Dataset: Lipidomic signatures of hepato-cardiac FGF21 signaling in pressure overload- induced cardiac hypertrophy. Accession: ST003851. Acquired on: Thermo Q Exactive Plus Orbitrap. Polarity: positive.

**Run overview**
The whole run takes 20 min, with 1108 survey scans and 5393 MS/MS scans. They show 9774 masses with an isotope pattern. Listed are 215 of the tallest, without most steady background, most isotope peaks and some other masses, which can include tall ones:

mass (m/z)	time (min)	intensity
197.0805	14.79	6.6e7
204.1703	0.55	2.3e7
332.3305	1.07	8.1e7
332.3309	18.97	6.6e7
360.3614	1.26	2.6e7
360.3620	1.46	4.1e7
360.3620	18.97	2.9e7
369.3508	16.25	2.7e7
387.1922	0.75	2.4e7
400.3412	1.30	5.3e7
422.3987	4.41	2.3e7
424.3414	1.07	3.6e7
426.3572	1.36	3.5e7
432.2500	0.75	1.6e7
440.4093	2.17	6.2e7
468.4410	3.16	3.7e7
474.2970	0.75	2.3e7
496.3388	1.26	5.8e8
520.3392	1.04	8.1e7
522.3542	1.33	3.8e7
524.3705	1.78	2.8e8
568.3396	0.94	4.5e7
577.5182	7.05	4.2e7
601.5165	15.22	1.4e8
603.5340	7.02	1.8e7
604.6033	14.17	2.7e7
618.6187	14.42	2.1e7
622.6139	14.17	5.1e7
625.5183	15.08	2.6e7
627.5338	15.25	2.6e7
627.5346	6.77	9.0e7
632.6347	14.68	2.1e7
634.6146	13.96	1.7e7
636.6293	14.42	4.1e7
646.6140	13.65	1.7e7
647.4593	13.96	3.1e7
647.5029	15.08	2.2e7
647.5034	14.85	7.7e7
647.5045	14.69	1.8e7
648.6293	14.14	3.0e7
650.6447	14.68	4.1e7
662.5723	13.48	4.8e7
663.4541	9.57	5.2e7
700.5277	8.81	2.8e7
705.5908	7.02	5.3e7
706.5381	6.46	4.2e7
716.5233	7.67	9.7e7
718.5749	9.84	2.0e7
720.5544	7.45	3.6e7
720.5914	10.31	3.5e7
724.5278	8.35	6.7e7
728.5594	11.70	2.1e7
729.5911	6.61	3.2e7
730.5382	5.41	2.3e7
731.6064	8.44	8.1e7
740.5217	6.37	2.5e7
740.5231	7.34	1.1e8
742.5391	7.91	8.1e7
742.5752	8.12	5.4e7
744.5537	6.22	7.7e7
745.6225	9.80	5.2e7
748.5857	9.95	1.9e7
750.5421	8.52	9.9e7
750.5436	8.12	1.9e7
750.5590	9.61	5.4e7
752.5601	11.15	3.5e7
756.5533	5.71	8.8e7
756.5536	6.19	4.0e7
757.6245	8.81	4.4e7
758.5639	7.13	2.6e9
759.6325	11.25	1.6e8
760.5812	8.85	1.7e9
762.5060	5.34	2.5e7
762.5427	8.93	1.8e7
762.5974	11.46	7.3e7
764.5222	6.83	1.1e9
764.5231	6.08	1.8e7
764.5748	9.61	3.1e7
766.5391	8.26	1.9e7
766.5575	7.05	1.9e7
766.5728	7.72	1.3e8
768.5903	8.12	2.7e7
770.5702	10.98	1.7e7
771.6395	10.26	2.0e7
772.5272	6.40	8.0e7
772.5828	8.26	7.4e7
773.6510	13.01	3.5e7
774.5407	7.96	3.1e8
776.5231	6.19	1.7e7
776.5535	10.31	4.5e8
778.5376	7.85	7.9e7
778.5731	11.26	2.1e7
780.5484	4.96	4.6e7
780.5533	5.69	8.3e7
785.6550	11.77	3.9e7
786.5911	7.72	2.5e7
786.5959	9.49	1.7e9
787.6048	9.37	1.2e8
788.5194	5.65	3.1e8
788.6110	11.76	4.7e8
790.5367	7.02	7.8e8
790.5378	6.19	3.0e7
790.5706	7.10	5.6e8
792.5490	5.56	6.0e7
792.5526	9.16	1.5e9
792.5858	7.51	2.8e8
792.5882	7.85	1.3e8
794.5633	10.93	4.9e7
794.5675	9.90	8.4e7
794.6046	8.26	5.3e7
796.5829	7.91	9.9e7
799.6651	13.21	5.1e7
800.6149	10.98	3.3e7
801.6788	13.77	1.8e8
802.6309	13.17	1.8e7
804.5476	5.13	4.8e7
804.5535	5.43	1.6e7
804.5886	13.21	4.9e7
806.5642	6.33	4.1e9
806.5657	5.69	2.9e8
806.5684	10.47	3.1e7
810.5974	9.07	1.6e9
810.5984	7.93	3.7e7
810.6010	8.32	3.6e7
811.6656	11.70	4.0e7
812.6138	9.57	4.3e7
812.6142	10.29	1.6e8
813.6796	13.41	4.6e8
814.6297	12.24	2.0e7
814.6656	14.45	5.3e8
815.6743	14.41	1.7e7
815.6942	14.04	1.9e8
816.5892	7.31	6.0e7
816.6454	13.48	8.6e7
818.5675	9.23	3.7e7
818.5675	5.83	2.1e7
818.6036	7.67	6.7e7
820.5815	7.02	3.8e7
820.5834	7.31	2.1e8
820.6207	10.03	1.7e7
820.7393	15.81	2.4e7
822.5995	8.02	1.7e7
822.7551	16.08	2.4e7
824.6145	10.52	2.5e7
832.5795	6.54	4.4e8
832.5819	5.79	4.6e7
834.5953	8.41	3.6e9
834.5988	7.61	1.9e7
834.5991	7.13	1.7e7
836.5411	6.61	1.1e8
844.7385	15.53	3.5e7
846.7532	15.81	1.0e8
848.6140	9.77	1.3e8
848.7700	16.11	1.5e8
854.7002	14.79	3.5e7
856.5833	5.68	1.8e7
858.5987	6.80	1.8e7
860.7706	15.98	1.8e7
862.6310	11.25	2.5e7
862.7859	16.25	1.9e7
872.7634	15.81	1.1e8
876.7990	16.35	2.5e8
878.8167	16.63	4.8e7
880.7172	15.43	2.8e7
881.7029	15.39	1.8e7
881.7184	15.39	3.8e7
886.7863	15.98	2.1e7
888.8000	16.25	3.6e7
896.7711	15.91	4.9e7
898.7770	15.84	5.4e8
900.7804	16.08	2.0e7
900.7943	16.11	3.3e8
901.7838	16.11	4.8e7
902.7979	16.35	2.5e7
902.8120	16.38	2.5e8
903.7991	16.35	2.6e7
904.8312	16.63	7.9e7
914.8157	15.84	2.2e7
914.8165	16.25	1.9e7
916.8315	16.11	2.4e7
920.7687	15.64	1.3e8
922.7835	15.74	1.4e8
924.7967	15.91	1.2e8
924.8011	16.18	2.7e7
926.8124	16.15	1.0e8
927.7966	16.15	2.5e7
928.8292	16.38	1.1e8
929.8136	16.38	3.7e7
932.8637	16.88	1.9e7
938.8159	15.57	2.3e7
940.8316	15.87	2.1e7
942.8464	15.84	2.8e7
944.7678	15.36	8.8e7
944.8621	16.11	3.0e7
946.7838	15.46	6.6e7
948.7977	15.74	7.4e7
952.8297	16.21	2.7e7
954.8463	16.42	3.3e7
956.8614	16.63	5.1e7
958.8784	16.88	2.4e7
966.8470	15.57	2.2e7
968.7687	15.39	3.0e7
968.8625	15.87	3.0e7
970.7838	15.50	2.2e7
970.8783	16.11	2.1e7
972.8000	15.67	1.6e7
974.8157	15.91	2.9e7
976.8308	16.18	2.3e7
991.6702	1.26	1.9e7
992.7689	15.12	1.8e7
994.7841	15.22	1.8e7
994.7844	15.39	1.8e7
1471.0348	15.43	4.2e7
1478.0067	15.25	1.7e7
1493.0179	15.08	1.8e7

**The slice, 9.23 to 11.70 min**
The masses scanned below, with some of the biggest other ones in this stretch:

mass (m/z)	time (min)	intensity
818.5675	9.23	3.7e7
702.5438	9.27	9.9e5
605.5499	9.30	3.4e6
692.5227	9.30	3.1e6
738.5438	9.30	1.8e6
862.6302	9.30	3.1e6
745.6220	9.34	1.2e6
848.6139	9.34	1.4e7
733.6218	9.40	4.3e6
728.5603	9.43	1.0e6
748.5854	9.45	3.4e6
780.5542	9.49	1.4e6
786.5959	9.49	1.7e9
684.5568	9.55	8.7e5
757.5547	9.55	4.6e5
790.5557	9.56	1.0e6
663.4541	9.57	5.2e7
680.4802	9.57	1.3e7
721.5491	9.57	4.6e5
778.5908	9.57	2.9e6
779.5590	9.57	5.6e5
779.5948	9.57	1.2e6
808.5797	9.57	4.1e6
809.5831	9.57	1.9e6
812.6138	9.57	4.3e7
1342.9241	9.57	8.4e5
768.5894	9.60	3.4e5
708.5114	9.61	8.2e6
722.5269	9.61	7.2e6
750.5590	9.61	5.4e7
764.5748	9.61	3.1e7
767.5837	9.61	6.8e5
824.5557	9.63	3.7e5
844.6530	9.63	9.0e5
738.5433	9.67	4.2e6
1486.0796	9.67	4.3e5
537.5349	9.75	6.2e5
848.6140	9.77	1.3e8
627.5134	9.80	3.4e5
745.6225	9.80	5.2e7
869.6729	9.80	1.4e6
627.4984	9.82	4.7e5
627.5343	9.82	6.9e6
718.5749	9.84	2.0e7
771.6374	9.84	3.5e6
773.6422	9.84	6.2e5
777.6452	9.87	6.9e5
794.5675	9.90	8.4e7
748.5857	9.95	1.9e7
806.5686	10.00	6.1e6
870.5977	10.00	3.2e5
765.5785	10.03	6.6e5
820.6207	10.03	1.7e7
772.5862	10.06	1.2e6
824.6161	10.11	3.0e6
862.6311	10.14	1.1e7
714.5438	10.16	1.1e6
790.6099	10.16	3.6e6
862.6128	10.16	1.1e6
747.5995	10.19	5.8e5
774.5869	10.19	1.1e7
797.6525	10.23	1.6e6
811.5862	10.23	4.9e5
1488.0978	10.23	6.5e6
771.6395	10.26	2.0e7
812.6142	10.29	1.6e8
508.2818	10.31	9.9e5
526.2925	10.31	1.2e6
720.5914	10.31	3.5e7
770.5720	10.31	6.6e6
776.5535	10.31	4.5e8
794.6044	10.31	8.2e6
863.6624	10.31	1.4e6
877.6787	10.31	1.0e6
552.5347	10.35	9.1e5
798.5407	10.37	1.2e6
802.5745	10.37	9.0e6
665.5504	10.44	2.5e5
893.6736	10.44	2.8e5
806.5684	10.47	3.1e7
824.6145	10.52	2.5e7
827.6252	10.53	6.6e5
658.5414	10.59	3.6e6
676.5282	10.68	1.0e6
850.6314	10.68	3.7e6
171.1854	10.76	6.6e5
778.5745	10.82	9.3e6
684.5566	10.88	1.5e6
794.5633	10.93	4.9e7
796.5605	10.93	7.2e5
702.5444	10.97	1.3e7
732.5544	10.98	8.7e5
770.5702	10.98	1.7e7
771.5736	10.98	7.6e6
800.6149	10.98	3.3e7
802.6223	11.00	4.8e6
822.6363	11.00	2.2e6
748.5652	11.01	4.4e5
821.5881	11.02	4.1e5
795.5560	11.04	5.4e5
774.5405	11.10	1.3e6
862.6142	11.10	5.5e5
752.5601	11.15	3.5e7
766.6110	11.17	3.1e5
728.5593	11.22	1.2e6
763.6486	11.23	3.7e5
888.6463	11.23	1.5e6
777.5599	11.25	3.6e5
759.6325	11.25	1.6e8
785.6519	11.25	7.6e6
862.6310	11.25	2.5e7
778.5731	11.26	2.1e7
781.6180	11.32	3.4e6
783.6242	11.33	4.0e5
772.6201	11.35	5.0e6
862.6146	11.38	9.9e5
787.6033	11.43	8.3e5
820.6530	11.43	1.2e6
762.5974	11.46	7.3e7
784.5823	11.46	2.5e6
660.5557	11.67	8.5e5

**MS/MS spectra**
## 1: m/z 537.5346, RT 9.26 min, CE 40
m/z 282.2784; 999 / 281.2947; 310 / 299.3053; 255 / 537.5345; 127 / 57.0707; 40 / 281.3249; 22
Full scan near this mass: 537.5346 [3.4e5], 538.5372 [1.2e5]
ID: [M+H]+ of C34H68N2O2; a weak lead is N-[2-(hexadecanoylamino)ethyl]hexadecanamide, CCCCCCCCCCCCCCCC(=O)NCCNC(=O)CCCCCCCCCCCCCCC or something close to it. Confidence 0.51. Class: Fatty Acyls.
Ranked candidates for C34H68N2O2 [M+H]+:
  N-[2-(hexadecanoylamino)ethyl]hexadecanamide, CCCCCCCCCCCCCCCC(=O)NCCNC(=O)CCCCCCCCCCCCCCC (47%)
  2-hexyl-N-[2-(2-hexyldecanoylamino)ethyl]decanamide, CCCCCCCCC(CCCCCC)C(=O)NCCNC(=O)C(CCCCCC)CCCCCCCC (4%)
  not listed (49%)

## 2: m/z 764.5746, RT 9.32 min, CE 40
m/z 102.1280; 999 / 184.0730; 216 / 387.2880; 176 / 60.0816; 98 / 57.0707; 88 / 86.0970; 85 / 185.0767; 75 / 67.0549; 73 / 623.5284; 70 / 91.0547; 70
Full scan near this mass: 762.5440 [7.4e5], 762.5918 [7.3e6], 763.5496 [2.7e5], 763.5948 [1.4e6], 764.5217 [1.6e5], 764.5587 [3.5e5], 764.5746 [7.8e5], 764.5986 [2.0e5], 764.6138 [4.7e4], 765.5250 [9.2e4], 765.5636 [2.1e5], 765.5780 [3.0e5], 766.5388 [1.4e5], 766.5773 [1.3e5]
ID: Low-mass fragments fit 102.1280 C6H16N+, 86.0970 C5H12N+, 67.0549 C5H7+, 60.0816 C3H10N+, 57.0707 C4H9+.

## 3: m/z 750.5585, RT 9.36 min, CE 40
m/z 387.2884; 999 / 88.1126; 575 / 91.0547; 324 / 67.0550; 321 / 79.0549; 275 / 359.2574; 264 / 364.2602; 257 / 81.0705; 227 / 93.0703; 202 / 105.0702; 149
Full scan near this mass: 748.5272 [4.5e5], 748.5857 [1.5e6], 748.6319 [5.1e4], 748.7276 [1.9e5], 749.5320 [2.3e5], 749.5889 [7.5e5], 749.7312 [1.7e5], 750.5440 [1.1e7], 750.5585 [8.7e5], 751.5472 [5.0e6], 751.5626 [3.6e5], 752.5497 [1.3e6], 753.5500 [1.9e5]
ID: Low-mass fragments fit 91.0547 C7H7+, 88.1126 C5H14N+, 81.0705 C6H9+, 79.0549 C6H7+, 67.0550 C5H7+. Possible markers: 91.0547 (benzyl or tropylium). The spectrum may be mixed.

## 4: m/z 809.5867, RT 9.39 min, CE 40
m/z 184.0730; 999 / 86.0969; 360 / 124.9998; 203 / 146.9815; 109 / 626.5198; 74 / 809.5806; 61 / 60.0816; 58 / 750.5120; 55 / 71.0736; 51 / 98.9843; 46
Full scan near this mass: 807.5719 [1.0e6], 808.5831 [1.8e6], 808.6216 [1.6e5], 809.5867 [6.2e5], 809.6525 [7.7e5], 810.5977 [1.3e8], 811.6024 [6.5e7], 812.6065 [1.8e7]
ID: Low-mass fragments fit 86.0969 C5H12N+, 60.0816 C3H10N+. The spectrum may be mixed.

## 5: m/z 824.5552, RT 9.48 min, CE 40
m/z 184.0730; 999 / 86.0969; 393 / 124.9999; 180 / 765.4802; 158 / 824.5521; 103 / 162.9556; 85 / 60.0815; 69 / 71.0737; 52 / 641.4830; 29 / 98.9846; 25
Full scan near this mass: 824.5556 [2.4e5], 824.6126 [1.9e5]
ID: Best ion formula, uncertain: C47H80NNaO7P+. This ion alone may not settle the call. Confidence 0.88.

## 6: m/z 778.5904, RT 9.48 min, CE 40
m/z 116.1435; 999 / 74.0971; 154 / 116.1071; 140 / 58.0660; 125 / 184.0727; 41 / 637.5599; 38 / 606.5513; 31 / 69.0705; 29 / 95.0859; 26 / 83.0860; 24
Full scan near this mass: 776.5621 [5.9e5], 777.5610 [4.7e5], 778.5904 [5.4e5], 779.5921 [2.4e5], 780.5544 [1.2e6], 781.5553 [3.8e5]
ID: Low-mass fragments fit 116.1435 C7H18N+, 74.0971 C4H12N+, 58.0660 C3H8N+.

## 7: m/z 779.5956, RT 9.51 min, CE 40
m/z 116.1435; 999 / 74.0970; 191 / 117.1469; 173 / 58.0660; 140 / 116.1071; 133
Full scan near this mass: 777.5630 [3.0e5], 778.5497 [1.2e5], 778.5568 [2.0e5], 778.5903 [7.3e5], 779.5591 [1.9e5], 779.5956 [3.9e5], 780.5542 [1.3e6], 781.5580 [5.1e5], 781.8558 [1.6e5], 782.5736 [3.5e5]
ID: Low-mass fragments fit 116.1435 C7H18N+, 74.0970 C4H12N+, 58.0660 C3H8N+.

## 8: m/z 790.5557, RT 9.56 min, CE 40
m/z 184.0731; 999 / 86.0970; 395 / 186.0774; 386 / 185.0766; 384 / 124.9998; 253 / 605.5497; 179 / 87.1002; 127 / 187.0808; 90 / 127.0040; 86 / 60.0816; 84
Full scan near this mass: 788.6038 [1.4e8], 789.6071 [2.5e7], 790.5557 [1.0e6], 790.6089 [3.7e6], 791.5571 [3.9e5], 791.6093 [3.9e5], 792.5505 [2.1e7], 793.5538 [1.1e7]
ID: Fragment formulas: 186.0774 C8H12NO4+, 86.0970 C5H12N+. Likely formula C42H80NO10P ([M+H]+, ion C42H81NO10P+). Confidence 0.86. Class: Glycerophospholipids. The spectrum may be mixed.

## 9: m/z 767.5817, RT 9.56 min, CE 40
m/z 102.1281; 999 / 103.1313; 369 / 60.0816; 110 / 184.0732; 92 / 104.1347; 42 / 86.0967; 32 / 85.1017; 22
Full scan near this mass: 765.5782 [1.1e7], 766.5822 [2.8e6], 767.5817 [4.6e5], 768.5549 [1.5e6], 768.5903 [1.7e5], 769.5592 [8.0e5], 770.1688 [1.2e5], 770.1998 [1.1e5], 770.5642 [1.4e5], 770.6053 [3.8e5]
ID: Low-mass fragments fit 102.1281 C6H16N+, 60.0816 C3H10N+.

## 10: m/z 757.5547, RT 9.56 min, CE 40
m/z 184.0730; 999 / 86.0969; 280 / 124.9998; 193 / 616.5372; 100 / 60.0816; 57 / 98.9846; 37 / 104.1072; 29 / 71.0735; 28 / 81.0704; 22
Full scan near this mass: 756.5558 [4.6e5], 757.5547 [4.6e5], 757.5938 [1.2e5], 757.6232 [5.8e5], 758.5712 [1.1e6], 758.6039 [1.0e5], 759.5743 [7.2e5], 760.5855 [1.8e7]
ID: The ion is C42H79NO8P+. The selected precursor is its M+1 isotope peak. Confidence 0.91. The spectrum may be mixed.

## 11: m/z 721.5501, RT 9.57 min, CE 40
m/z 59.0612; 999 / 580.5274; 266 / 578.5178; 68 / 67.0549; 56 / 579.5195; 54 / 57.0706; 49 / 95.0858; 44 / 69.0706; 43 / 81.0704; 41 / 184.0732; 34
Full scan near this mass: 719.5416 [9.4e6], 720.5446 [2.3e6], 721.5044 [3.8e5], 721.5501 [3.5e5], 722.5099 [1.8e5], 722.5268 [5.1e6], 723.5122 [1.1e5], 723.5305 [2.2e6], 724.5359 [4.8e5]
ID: Low-mass fragments fit 67.0549 C5H7+, 59.0612 C2H7N2+. The spectrum may be mixed.

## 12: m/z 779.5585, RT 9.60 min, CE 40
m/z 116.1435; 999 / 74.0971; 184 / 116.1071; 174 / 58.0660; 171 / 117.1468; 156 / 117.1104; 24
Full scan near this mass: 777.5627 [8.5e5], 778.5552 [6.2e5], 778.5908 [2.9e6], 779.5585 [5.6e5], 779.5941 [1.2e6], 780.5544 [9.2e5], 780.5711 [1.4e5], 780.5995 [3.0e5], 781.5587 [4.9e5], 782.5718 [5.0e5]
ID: Low-mass fragments fit 116.1435 C7H18N+, 74.0971 C4H12N+, 58.0660 C3H8N+. The spectrum may be mixed.

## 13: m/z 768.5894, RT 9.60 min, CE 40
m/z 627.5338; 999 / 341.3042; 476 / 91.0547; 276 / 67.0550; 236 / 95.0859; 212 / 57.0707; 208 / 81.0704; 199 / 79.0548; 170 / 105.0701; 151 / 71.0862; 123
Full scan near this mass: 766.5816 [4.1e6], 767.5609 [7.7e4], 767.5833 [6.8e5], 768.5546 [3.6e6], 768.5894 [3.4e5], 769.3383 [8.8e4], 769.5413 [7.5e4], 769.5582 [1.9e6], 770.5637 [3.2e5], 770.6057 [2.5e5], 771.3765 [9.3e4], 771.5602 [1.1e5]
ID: Tentatively the lipid PC 36:2 (C44H84NO8P, [M+H-H2O]+). This ion alone may not settle the call. Confidence 0.51. The spectrum may be mixed.

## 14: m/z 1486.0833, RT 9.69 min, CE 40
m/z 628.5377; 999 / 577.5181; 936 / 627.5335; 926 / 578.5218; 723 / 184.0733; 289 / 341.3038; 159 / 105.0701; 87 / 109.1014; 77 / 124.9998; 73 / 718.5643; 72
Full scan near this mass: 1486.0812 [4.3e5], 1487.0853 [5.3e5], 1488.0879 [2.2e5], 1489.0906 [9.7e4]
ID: Low-mass fragments fit 109.1014 C8H13+, 105.0701 C8H9+.

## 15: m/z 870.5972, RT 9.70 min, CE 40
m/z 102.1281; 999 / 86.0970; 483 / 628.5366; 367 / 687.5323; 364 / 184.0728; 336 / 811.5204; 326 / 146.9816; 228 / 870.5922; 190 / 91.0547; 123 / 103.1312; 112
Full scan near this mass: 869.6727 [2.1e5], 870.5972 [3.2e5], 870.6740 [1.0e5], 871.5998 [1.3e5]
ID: Best ion formula, uncertain: C49H86NNaO8P+.

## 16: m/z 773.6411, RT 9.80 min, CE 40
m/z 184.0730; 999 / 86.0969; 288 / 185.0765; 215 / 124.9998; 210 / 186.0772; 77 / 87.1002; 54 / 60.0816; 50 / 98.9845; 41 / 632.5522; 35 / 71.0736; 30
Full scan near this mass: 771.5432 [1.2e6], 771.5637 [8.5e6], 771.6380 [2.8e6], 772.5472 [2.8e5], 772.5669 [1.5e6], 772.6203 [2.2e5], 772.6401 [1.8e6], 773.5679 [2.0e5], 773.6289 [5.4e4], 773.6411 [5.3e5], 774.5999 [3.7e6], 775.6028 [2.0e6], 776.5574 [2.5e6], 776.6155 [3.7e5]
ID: Probably SM 39:2;O2, C44H87N2O6P, as [M+H]+. The selected precursor is its M+2 isotope peak. Confidence 0.77.

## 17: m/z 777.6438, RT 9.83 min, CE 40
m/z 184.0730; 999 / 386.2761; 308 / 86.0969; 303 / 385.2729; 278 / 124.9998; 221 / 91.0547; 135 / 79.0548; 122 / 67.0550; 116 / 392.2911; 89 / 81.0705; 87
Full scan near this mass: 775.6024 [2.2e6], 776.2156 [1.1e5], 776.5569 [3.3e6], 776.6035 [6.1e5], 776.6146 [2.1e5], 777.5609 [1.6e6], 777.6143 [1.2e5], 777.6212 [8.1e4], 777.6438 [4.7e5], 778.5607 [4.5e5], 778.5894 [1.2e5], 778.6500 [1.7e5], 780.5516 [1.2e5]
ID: Low-mass fragments fit 91.0547 C7H7+, 86.0969 C5H12N+, 81.0705 C6H9+, 79.0548 C6H7+, 67.0550 C5H7+. The spectrum may be mixed.

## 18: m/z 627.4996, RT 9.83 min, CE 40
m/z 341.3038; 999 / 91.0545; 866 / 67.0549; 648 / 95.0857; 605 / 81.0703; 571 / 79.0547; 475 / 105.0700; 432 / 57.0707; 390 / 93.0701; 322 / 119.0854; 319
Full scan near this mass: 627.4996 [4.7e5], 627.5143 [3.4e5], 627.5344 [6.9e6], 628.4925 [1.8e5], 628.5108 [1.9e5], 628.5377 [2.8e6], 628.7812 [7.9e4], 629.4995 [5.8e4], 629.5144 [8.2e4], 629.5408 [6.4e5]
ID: Low-mass fragments fit 95.0857 C7H11+, 91.0545 C7H7+, 81.0703 C6H9+, 79.0547 C6H7+, 67.0549 C5H7+. Possible markers: 91.0545 (benzyl or tropylium). Formula candidates: C40H67O5+, score 0.42. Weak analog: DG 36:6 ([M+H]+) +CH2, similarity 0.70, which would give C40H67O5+. The spectrum may be mixed.

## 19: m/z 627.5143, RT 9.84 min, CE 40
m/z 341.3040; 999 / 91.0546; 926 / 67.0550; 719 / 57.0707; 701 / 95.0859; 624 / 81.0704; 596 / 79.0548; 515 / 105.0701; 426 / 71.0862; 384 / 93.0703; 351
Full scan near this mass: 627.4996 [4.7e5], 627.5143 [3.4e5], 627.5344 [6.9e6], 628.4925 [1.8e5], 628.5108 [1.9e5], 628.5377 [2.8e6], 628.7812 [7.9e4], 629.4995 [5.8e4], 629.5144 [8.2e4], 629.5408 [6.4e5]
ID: Low-mass fragments fit 95.0859 C7H11+, 91.0546 C7H7+, 81.0704 C6H9+, 67.0550 C5H7+, 57.0707 C4H9+. Possible markers: 91.0546 (benzyl or tropylium). The spectrum may be mixed.

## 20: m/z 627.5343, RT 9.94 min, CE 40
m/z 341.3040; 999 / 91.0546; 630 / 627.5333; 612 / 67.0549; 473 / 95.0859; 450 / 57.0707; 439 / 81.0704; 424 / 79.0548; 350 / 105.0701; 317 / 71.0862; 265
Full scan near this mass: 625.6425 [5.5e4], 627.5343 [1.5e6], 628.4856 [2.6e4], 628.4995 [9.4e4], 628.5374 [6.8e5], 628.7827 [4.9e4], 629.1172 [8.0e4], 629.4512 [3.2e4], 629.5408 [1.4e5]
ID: Assigned ions: 341.3040 C21H41O3+, 91.0546 C7H7+, 67.0549 C5H7+. Best ion formula, uncertain: C41H71O4+. Confidence 0.51.

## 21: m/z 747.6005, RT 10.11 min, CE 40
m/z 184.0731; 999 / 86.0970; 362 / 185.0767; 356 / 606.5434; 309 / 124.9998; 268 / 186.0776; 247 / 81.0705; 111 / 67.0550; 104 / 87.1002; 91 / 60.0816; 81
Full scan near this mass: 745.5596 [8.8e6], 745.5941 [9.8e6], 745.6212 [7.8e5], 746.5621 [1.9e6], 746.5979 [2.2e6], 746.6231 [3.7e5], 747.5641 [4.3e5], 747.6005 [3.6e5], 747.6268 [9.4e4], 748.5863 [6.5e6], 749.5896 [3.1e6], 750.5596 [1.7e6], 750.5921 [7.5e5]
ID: Best ion formula, uncertain: C41H84N2O7P+. The spectrum may be mixed.

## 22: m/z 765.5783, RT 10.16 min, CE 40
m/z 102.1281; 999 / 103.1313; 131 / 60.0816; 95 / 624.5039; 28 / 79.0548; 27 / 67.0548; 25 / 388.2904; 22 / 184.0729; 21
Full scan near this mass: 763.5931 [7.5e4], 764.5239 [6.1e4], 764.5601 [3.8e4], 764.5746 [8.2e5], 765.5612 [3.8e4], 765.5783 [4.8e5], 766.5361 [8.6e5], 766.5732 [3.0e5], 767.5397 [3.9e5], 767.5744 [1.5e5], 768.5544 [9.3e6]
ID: Low-mass fragments fit 102.1281 C6H16N+, 60.0816 C3H10N+.

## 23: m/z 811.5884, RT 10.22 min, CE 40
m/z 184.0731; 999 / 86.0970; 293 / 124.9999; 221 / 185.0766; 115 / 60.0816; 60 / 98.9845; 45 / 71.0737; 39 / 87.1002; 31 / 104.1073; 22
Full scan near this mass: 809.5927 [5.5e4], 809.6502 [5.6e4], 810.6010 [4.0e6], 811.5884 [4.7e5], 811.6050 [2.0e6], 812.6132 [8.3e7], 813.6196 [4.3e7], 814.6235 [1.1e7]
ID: Low-mass fragments fit 86.0970 C5H12N+, 60.0816 C3H10N+. The spectrum may be mixed.

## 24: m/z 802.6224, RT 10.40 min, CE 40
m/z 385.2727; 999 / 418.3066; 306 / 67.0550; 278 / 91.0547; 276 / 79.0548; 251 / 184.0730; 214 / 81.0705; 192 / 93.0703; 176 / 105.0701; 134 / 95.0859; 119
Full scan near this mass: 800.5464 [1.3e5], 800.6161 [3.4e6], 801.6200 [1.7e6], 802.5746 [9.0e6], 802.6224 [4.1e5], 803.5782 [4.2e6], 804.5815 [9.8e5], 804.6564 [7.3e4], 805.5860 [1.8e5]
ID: Best ion formula, uncertain: C45H87NO8P+. The spectrum may be mixed.

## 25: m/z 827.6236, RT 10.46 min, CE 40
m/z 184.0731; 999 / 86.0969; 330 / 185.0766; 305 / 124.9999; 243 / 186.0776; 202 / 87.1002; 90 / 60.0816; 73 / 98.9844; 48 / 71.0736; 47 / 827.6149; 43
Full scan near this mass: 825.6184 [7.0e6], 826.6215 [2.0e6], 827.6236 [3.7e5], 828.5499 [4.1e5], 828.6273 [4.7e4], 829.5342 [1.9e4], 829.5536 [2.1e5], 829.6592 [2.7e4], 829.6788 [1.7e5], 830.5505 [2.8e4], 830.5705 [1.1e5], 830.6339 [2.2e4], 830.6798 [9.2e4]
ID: Assigned product ions: 124.9999 C2H6O4P+, 86.0969 C5H12N+. Best ion formula, uncertain: C46H88N2O8P+. Confidence 0.52.

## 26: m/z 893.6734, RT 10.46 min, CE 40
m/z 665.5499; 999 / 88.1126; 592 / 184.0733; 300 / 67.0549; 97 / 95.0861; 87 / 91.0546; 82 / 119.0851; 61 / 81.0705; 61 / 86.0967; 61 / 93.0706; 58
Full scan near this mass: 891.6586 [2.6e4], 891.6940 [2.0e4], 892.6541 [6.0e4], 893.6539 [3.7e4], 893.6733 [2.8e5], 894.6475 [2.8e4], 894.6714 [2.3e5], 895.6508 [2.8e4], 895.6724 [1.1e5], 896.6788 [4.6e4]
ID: Low-mass fragments fit 119.0851 C9H11+, 95.0861 C7H11+, 91.0546 C7H7+, 88.1126 C5H14N+, 67.0549 C5H7+.

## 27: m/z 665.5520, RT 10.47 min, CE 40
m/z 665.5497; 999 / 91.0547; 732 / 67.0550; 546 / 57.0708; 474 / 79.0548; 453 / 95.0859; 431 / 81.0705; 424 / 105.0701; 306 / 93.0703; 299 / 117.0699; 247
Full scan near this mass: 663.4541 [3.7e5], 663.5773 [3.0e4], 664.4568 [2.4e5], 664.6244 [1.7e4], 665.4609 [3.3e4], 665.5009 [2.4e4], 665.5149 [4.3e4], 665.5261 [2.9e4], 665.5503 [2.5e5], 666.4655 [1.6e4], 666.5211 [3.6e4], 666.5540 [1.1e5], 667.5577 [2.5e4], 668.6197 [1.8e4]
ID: Fragments: 91.0547 C7H7+, 67.0550 C5H7+, 57.0708 C4H9+. Best ion formula, uncertain: C44H73O4+.

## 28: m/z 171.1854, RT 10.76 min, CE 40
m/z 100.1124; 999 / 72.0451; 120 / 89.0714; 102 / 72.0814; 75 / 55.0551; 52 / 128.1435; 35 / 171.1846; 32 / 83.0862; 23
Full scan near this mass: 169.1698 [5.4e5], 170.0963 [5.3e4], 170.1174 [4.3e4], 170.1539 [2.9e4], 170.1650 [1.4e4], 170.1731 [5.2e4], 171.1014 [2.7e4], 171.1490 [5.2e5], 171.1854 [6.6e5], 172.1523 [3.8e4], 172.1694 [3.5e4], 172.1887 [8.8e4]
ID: Likely formula C10H22N2 ([M+H]+, ion C10H23N2+). Confidence 0.89.

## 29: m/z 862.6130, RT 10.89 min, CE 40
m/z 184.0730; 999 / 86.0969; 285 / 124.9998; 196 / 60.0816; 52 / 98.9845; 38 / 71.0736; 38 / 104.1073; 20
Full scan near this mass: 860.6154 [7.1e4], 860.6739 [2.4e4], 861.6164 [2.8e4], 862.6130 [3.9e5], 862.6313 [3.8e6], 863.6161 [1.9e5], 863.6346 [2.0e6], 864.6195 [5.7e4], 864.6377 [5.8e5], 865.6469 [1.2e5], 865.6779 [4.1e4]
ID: Low-mass fragments fit 86.0969 C5H12N+, 60.0816 C3H10N+. The spectrum may be mixed.

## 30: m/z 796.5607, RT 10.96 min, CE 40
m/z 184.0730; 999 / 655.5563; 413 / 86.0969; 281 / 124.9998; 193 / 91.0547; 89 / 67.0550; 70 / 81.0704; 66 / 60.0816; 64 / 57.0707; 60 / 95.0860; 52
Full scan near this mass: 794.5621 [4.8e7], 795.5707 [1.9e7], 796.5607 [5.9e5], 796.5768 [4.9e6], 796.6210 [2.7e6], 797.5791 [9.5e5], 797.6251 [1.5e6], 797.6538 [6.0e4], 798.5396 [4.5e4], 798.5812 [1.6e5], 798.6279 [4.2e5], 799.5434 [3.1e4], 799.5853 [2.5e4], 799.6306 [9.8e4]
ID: Low-mass fragments fit 91.0547 C7H7+, 86.0969 C5H12N+, 81.0704 C6H9+, 67.0550 C5H7+, 60.0816 C3H10N+. The spectrum may be mixed.

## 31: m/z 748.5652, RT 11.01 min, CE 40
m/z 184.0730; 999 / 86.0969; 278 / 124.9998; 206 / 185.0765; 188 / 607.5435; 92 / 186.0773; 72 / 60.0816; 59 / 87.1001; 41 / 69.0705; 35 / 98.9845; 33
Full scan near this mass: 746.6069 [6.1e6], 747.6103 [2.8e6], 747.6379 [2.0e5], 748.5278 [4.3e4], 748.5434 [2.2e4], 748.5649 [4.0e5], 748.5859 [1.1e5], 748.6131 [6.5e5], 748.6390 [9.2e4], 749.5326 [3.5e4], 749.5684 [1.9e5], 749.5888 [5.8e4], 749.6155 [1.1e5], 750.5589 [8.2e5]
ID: Low-mass fragments fit 86.0969 C5H12N+, 60.0816 C3H10N+. The spectrum may be mixed.

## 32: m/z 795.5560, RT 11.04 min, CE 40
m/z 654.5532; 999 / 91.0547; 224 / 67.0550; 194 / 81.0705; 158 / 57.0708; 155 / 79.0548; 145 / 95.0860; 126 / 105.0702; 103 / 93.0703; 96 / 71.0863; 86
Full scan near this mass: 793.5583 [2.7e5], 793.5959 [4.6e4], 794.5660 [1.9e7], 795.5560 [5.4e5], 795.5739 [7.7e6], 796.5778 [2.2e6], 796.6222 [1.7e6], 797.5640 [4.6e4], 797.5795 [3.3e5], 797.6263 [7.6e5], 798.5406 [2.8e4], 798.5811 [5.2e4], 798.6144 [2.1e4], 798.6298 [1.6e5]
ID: Low-mass fragments fit 91.0547 C7H7+, 81.0705 C6H9+, 79.0548 C6H7+, 67.0550 C5H7+, 57.0708 C4H9+. Possible markers: 91.0547 (benzyl or tropylium). The spectrum may be mixed.

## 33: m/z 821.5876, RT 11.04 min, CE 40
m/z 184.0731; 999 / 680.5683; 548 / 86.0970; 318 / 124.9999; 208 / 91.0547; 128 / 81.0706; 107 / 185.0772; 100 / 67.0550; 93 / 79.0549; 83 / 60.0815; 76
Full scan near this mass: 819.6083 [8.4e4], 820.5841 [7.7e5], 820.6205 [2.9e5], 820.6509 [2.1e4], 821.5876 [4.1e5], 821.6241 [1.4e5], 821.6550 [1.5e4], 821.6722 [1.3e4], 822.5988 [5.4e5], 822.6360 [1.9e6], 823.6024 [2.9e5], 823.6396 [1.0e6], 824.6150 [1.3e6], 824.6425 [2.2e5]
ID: Mass differences fit C2H8NO4P to 680.5683. The ion is C47H83NO8P+. The selected precursor is its M+1 isotope peak. Confidence 0.94.

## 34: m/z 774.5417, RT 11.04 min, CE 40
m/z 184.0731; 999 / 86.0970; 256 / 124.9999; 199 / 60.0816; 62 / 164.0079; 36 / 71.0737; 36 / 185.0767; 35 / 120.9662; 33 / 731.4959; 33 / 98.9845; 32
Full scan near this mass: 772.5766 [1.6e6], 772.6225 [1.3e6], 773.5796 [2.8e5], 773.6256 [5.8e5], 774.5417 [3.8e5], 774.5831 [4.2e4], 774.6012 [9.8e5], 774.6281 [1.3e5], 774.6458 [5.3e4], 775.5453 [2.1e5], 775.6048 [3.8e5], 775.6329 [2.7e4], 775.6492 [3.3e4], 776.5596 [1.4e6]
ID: Best ion formula, uncertain: C43H78NNaO7P+. This ion alone may not settle the call. Confidence 0.89. The spectrum may be mixed.

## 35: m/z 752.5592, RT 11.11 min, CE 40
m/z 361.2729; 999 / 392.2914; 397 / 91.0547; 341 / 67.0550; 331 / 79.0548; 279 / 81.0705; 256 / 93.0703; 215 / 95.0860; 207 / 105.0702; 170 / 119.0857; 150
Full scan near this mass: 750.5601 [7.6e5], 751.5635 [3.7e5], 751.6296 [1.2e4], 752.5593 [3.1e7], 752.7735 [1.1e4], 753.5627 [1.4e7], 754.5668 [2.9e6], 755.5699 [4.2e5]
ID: Tentative: PE O-38:5 (C43H78NO7P, [M+H]+).

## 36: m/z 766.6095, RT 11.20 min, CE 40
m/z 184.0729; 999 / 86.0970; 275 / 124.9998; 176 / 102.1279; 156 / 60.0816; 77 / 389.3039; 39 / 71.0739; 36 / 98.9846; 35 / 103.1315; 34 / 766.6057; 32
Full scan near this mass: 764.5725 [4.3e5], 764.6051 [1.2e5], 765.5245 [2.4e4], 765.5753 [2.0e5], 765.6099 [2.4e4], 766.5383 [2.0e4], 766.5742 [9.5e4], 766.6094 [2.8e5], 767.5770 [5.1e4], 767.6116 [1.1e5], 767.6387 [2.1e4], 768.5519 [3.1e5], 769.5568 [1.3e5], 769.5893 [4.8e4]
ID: Low-mass fragments fit 102.1279 C6H16N+, 86.0970 C5H12N+, 60.0816 C3H10N+.

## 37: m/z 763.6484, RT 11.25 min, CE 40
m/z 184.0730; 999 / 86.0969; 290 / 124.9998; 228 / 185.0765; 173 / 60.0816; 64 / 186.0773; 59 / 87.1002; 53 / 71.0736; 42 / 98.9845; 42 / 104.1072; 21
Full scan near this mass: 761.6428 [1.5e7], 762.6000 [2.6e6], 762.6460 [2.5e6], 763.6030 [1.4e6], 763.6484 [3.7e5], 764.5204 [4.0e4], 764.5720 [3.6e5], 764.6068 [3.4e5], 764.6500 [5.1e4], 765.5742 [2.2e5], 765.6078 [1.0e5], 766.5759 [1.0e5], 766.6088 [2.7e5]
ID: Low-mass fragments fit 86.0969 C5H12N+, 60.0816 C3H10N+. The spectrum may be mixed.

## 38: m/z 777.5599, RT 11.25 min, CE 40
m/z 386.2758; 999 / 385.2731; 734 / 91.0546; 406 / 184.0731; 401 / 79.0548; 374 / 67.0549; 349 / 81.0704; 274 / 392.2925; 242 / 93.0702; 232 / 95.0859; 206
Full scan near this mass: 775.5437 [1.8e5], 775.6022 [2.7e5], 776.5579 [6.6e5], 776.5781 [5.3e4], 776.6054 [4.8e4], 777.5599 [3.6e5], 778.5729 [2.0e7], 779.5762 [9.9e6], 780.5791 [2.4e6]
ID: Best ion formula, uncertain: C45H79NO7P+. The selected precursor is its M+1 isotope peak. Confidence 0.83.

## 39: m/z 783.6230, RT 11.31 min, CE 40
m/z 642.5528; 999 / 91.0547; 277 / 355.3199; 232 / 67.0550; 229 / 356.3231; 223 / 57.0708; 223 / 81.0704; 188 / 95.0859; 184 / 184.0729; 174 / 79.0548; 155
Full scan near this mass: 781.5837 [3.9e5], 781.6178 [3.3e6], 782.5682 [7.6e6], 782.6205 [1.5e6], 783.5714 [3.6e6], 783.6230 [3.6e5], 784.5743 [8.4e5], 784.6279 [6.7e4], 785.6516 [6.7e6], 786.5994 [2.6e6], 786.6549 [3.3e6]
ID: Low-mass fragments fit 95.0859 C7H11+, 91.0547 C7H7+, 81.0704 C6H9+, 67.0550 C5H7+, 57.0708 C4H9+. Possible markers: 91.0547 (benzyl or tropylium). The spectrum may be mixed.

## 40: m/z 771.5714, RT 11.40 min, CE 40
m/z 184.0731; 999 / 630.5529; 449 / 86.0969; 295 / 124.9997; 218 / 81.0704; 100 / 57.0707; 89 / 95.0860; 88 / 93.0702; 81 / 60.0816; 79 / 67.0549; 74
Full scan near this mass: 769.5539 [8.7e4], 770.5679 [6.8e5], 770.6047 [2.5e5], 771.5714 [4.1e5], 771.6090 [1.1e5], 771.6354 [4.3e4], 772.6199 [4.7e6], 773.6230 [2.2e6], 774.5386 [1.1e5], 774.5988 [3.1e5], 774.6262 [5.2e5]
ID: Mass differences fit C2H8NO4P to 630.5529. The ion is C43H81NO8P+. Confidence 0.97. Class: Glycerophospholipids. The selected precursor is its M+1 isotope peak.

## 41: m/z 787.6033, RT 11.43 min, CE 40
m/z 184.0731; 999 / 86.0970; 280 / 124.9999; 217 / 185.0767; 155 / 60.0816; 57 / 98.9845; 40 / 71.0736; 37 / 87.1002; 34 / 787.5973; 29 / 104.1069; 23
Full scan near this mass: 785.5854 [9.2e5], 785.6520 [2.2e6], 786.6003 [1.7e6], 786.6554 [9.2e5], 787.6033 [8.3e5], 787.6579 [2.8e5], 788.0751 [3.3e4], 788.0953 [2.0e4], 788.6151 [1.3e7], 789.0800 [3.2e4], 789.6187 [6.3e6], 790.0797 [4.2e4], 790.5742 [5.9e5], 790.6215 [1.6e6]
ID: The ion is C44H85NO8P+. The selected precursor is its M+1 isotope peak. Confidence 0.97.

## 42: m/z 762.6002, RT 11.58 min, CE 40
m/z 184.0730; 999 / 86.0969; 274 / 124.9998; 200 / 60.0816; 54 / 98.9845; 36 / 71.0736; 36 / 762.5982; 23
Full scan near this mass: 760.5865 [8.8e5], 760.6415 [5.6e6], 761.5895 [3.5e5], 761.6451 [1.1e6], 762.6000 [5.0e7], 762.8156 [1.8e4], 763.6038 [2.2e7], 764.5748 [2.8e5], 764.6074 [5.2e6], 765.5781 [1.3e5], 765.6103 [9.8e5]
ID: Fragments are those of a phosphatidylcholine. Mass fits PC 34:0, C42H84NO8P, as [M+H]+.

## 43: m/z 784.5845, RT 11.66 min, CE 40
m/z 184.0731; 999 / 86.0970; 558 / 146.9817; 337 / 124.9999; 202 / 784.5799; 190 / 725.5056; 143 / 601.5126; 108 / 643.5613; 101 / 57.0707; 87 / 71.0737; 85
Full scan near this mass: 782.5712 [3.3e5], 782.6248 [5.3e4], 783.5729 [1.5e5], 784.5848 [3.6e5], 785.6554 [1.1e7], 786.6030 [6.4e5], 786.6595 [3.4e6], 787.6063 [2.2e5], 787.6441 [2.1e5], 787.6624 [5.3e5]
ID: Elutes with scan 42, and the two masses fit one molecule, C42H84NO8P, as [M+H]+ there and [M+Na]+ here. The ion is then C42H84NNaO8P+.

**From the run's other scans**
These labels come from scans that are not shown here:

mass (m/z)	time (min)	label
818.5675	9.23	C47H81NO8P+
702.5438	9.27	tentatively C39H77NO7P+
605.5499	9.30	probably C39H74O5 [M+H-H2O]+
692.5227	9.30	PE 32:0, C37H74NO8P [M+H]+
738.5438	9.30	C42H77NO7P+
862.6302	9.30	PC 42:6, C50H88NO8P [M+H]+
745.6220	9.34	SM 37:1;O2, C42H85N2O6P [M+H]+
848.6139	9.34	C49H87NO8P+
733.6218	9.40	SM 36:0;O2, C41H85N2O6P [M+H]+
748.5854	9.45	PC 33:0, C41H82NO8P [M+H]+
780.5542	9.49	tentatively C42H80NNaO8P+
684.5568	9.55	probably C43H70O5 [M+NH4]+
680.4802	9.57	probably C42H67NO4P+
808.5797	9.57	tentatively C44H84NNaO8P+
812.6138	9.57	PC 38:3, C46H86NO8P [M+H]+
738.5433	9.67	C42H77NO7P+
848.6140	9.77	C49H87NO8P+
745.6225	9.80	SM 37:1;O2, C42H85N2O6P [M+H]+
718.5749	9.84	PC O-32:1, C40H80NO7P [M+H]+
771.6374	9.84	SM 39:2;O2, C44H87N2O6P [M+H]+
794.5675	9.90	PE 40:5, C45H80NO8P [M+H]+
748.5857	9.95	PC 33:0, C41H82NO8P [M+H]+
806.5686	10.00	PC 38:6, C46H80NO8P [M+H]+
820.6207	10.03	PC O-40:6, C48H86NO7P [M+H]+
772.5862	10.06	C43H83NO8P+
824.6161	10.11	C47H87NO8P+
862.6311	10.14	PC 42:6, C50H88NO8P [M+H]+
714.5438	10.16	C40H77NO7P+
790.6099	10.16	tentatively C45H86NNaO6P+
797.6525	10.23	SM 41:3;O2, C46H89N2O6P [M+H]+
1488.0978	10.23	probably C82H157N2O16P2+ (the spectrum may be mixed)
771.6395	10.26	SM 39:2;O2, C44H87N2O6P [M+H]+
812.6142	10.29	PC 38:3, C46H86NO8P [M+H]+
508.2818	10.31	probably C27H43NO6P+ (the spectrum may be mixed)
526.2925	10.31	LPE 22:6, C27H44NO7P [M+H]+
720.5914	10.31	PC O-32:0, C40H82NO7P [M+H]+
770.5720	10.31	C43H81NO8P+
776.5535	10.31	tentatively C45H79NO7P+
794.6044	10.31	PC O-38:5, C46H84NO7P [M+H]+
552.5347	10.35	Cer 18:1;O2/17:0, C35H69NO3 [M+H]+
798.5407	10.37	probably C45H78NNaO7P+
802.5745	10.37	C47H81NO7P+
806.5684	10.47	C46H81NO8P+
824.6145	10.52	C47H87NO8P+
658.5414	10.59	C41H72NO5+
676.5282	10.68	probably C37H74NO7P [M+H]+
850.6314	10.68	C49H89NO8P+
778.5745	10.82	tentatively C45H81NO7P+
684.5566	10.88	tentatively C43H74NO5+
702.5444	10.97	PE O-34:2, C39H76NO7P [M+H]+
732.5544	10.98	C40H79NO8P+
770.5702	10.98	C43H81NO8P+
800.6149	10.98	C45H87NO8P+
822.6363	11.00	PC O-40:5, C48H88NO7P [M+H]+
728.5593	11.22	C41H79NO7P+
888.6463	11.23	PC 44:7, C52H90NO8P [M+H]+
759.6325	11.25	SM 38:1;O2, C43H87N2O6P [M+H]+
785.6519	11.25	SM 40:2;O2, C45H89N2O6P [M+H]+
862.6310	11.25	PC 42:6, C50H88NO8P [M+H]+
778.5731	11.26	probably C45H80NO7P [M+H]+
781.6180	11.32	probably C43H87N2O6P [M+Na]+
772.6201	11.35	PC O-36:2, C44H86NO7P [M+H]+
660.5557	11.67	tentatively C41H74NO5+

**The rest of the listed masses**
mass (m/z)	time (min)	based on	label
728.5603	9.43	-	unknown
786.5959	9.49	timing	probably [M+H]+ of the molecule that gives 808.5797 (tentatively C44H84NO8P)
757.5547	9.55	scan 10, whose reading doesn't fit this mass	unknown
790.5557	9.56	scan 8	probably C42H80NO10P [M+H]+ (the spectrum may be mixed)
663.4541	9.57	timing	probably [M+H]+ of the molecule that gives 680.4802 (C42H63O4P)
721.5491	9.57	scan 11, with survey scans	probably an isotope peak of 718.5383
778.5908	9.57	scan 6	unknown
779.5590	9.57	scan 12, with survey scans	probably an isotope peak of 778.5549
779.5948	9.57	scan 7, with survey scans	probably an isotope peak of 778.5908
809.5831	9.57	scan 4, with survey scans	probably an isotope peak of 808.5797
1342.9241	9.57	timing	probably [2M+NH4]+ of the molecule that gives 680.4802 (C42H63O4P)
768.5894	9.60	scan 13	tentatively PC 36:2, C44H84NO8P [M+H-H2O]+ (the spectrum may be mixed)
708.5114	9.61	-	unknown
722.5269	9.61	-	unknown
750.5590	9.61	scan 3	unknown
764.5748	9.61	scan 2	unknown
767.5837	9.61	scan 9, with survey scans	probably an isotope peak of 764.5748
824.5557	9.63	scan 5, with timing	tentatively C47H80NNaO7P+, though it may just be [M+K]+ of the molecule that gives 808.5797 (tentatively C44H84NO8P)
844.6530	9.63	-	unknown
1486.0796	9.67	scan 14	unknown
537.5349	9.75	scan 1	tentatively N-[2-(hexadecanoylamino)ethyl]hexadecanamide or an isomer, C34H68N2O2 [M+H]+, usually a lab contaminant
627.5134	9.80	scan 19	unknown
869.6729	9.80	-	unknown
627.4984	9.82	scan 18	unknown
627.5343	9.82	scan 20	tentatively C41H71O4+
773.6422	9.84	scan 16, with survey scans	probably an isotope peak of 771.6374
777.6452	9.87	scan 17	unknown
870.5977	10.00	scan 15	tentatively C49H86NNaO8P+
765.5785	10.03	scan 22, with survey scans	probably an isotope peak of 764.5750
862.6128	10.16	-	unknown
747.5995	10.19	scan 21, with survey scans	probably an isotope peak of 744.5889, and not the ion that its scan alone suggests
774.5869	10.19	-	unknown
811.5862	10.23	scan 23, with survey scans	probably an isotope peak of 810.5848
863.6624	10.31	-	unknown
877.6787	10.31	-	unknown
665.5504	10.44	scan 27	tentatively C44H73O4+
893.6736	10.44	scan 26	unknown
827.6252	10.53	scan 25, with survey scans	probably an isotope peak of 824.6145, and not the ion that its scan alone suggests
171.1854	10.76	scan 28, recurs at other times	probably C10H22N2 [M+H]+ (perhaps background, or a peak's tail)
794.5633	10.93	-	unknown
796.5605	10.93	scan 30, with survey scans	probably an isotope peak of 794.5633
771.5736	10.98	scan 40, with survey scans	probably an isotope peak of 770.5702
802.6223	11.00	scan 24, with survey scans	probably an isotope peak of 800.6149
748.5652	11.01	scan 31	unknown
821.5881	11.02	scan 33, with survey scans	probably an isotope peak of 820.5847
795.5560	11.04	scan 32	unknown
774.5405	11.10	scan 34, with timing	probably [M+Na]+ of the molecule that gives 752.5601 (tentatively PE O-38:5 or an isomer)
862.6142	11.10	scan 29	unknown
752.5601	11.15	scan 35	tentatively PE O-38:5 or an isomer, C43H78NO7P [M+H]+
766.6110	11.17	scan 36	unknown
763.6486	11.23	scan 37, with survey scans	probably an isotope peak of 759.6325
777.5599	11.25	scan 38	perhaps an isotope peak of C45H79NO7P+
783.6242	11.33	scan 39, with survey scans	probably an isotope peak of 781.6180
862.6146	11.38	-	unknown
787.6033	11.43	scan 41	perhaps an isotope peak of C44H85NO8P+
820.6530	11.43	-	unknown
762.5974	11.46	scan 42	PC 34:0, C42H84NO8P [M+H]+
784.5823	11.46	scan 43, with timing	probably [M+Na]+ of the molecule that gives 762.5974 (PC 34:0)

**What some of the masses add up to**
- At 9.57 min, 3 masses probably come from one molecule, C42H63O4P: 680.4802 [M+NH4]+, 663.4541 [M+H]+ and 1342.9241 [2M+NH4]+.
- At 9.57 min, 2 masses probably come from one molecule, C44H84NO8P: 808.5797 [M+Na]+ and 786.5959 [M+H]+.
- At 11.15 min, 2 masses probably come from one molecule, tentatively PE O-38:5 or an isomer (C43H78NO7P): 752.5601 [M+H]+ and 774.5405 [M+Na]+.
- At 11.46 min, 2 masses probably come from one molecule, PC 34:0 (C42H84NO8P): 762.5974 [M+H]+ and 784.5823 [M+Na]+.